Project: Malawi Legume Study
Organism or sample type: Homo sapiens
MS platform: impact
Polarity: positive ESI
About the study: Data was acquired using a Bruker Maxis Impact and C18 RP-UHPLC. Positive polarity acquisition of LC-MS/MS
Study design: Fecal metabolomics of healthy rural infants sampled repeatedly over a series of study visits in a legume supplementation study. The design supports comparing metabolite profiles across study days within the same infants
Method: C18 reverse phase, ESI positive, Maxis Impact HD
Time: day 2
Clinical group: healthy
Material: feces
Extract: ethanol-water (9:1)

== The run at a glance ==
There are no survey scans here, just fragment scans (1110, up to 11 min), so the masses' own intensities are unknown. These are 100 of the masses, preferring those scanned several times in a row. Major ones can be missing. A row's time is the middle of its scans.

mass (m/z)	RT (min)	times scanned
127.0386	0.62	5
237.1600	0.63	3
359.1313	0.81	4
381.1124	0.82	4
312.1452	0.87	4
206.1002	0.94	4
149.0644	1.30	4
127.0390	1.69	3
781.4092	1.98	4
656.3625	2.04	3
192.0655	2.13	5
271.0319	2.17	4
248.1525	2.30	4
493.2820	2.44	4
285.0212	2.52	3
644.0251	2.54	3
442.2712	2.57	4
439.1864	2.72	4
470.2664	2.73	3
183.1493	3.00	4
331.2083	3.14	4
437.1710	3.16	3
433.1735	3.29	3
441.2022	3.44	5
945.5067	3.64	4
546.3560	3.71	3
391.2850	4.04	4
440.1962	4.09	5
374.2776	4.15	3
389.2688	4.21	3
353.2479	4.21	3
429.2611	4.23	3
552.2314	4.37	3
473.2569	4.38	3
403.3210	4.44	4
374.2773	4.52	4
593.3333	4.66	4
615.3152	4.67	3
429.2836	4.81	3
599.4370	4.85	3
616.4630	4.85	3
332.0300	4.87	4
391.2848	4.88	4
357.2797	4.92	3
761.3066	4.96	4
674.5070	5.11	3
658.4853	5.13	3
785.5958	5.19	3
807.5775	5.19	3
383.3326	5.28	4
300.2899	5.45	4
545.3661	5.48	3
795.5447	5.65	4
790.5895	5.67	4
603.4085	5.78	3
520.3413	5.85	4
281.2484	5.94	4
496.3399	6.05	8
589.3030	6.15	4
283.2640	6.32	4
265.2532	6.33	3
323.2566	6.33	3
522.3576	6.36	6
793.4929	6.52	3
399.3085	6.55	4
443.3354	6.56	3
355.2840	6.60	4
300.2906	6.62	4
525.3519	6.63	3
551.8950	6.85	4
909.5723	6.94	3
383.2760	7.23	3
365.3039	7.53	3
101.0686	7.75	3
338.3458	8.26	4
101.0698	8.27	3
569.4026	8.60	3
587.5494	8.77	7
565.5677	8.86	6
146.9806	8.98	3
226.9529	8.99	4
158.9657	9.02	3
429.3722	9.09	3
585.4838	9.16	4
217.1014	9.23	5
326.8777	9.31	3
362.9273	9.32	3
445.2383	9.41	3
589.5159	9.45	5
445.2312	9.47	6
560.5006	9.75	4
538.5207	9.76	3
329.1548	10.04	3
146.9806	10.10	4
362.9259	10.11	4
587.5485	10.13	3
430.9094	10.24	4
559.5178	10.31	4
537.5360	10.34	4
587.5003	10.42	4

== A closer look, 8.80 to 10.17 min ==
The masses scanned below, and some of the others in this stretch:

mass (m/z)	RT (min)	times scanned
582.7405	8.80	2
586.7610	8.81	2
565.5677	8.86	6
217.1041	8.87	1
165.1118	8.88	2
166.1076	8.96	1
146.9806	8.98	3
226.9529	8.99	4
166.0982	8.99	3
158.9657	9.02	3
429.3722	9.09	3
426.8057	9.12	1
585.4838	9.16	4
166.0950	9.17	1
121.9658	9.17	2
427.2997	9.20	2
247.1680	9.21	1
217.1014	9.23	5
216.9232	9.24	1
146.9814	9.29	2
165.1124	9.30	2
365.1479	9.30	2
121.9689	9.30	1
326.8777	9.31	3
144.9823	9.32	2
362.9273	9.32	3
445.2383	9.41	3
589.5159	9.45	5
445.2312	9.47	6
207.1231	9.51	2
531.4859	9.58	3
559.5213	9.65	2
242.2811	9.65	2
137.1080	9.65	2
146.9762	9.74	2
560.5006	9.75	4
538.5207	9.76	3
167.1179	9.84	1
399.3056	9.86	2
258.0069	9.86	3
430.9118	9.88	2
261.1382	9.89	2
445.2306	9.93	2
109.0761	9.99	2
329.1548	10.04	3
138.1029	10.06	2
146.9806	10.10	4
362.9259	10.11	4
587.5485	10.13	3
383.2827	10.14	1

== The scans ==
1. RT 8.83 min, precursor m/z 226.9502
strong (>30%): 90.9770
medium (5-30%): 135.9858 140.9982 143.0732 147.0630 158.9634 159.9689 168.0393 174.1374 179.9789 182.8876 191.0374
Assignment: Reads as salt cluster ion. This scan alone may not settle the call.

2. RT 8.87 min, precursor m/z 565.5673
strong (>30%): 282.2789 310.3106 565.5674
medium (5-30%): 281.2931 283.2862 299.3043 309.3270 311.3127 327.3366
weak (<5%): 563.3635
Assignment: [M+H]+ of C36H72N2O2; probably N-[2-(hexadecanoylamino)ethyl]octadecanamide, CCCCCCCCCCCCCCCCCC(=O)NCCNC(=O)CCCCCCCCCCCCCCC or a near isomer.
Fragment ions: 281.2931 C18H37N2+; 282.2789 C18H36NO+; 299.3043 C18H39N2O+; 309.3270 C20H41N2+; 310.3106 C20H40NO+; 327.3366 C20H43N2O+; 565.5674 C36H73N2O2+ (precursor)

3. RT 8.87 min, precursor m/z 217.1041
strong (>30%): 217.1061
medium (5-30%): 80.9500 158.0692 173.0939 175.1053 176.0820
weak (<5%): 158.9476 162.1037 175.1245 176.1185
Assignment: Reads as inorganic or metal-containing ion. This scan alone may not settle the call.

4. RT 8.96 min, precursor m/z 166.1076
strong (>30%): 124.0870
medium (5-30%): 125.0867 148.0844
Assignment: No confident match or formula.

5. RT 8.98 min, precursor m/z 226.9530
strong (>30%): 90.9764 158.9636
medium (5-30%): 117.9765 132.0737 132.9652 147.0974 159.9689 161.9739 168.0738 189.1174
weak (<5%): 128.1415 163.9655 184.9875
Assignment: Reads as salt cluster ion.

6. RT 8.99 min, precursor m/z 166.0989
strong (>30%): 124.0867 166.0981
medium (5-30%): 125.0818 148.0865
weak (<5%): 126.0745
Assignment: Likely formula C8H11N3O ([M+H]+, ion C8H12N3O+).
Fragment ions: 124.0867 C6H10N3+; 148.0865 C8H10N3+; 166.0981 C8H12N3O+ (precursor)
Chance of each structure for C8H11N3O [M+H]+: N-(2,4-diaminophenyl)acetamide, CC(=O)Nc1ccc(N)cc1N 6%; CC(=O)Nc1ccc(C)c(N)n1 (in silico) 5%; CC(=O)Nc1nc(N)ccc1C (in silico) 4%; CC(=O)Nc1cc(C)cc(N)n1 (in silico) 4%; something else 81%

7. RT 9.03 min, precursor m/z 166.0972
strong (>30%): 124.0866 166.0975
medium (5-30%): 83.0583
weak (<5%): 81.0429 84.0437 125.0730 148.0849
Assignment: Tentative composition C8H12N3O+. This scan alone may not settle the call.
Fragment ions: 84.0437 C4H6NO+; 124.0866 C6H10N3+; 166.0975 C8H12N3O+ (precursor)
Chance of each structure for C8H11N3O [M+H]+: CC(=O)Nc1cnc(C)nc1C (in silico) 4%; N-(2,5-dimethylpyrimidin-4-yl)acetamide, CC(=O)Nc1nc(C)ncc1C (in silico) 4%; N-(4,6-dimethylpyrimidin-2-yl)acetamide, CC(=O)Nc1nc(C)cc(C)n1 3%; 1-(4,6-dimethyl-1,3,5-triazin-2-yl)propan-2-one, CC(=O)Cc1nc(C)nc(C)n1 3%; something else 86%

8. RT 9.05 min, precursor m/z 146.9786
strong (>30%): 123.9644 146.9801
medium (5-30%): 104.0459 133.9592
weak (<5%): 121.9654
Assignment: Reads as inorganic or metal-containing ion.

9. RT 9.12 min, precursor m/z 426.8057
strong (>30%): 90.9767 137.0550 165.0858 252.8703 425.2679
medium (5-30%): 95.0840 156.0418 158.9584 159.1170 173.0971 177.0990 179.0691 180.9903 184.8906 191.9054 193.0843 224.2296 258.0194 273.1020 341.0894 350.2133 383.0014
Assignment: By mass alone: 159.1170 C12H15+.

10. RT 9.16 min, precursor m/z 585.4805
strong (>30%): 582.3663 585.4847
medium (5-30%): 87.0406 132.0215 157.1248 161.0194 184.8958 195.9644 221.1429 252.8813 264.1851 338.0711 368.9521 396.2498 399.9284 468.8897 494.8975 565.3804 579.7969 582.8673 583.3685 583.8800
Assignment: Tentative composition C36H66NaO4+. This scan alone may not settle the call.

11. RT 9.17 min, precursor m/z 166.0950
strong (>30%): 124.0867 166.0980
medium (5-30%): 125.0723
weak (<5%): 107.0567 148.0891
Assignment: Likely formula C8H11N3O ([M+H]+, ion C8H12N3O+).
Fragment ions: 124.0867 C6H10N3+; 125.0723 C6H9N2O+; 166.0980 C8H12N3O+ (precursor)
Chance of each structure for C8H11N3O [M+H]+: CC(=O)Nc1ccc(C)c(N)n1 (in silico) 8%; CC(=O)Nc1cc(C)cc(N)n1 (in silico) 4%; CC(=O)Nc1nc(N)ccc1C (in silico) 3%; something else 85%

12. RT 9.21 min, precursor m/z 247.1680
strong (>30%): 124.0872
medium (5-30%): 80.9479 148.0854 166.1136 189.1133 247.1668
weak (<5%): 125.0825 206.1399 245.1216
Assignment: Tentative composition C12H19N6+. This scan alone may not settle the call.
Fragment ions: 124.0872 C6H10N3+; 125.0825 C5H9N4+; 189.1133 C10H13N4+; 206.1399 C10H16N5+; 247.1668 C12H19N6+ (precursor)

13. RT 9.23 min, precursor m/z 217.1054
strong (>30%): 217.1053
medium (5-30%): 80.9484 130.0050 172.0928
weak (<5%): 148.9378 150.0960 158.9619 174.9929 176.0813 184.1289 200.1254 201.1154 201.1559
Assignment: Reads as inorganic or metal-containing ion. This scan alone may not settle the call.

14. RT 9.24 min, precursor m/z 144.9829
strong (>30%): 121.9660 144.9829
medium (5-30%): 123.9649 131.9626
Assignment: Tentative composition C5H2N2NaS+. The call may need more than this one scan. Much of the strong signal is not assigned to this ion.

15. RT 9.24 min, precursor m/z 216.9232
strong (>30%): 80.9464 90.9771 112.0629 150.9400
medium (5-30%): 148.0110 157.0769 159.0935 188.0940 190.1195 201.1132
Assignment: Probably not a sample metabolite as such: salt cluster ion, C2O2ClF3Na3+. This scan alone may not settle the call.

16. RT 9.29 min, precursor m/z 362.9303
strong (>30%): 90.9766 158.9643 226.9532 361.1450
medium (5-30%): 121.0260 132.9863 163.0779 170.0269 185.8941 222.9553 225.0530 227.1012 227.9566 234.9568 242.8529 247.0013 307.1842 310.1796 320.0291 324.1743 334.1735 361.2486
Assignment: Reads as inorganic or metal-containing ion. This scan alone may not settle the call.

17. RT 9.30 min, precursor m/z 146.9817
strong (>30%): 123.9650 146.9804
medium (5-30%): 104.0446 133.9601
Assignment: Reads as inorganic or metal-containing ion.

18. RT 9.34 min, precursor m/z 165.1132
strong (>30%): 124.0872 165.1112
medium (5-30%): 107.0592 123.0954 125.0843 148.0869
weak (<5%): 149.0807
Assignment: Precursor loses NH3 to 148.0869. Candidate ion formulas, none certain: C8H13N4+, score 0.94. Assuming C8H13N4+: peaks explained: 148.0869 C8H10N3+, 124.0872 C6H10N3+, 107.0592 C6H7N2+.

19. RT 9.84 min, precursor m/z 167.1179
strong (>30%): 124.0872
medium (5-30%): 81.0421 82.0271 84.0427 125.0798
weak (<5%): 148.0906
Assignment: Candidate ion formulas, none certain: C9H15N2O+, score 0.15.

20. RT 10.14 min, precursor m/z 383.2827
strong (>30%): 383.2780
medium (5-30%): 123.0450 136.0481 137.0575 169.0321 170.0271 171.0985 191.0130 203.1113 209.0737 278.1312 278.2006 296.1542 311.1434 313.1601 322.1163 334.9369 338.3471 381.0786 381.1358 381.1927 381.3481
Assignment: By mass alone: 123.0450 C7H7O2+.

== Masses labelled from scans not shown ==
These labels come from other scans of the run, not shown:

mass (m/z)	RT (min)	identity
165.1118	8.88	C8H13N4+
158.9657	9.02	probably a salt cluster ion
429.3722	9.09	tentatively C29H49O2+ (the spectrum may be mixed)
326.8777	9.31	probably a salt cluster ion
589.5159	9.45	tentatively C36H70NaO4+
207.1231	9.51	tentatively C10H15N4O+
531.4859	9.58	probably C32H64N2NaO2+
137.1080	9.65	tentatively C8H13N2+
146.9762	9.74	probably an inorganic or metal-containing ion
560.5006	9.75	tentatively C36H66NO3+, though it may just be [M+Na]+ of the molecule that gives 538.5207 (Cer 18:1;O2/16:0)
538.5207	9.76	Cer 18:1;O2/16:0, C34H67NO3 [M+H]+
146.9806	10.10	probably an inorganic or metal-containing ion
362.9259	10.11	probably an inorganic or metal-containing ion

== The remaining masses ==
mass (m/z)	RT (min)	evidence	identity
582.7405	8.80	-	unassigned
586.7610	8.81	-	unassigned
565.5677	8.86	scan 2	likely N-[2-(hexadecanoylamino)ethyl]octadecanamide or an isomer, C36H72N2O2 [M+H]+, usually a lab contaminant
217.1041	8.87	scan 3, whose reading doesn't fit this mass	unassigned
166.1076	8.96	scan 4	unassigned
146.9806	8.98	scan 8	probably an inorganic or metal-containing ion
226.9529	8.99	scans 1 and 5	probably a salt cluster ion
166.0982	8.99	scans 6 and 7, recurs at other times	probably C8H11N3O [M+H]+ (perhaps background, or a peak's tail)
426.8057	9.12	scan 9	unassigned
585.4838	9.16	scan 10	tentatively C36H66NaO4+
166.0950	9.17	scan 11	probably C8H11N3O [M+H]+
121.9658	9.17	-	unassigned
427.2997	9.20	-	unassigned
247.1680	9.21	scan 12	tentatively C12H19N6+
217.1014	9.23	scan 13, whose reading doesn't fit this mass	unassigned
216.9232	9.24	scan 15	probably a salt cluster ion
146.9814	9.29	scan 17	probably an inorganic or metal-containing ion
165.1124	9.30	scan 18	unassigned
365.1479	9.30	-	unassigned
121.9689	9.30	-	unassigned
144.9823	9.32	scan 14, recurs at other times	tentatively C5H2N2NaS+ (the spectrum may be mixed) (perhaps background, or a peak's tail)
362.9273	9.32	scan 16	probably an inorganic or metal-containing ion
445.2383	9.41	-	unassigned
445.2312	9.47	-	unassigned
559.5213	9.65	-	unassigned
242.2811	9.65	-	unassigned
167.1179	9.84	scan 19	unassigned
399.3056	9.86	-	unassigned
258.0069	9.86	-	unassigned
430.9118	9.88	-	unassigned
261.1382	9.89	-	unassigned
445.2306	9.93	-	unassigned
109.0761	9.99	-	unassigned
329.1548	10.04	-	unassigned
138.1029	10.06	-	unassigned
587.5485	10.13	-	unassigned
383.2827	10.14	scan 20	unassigned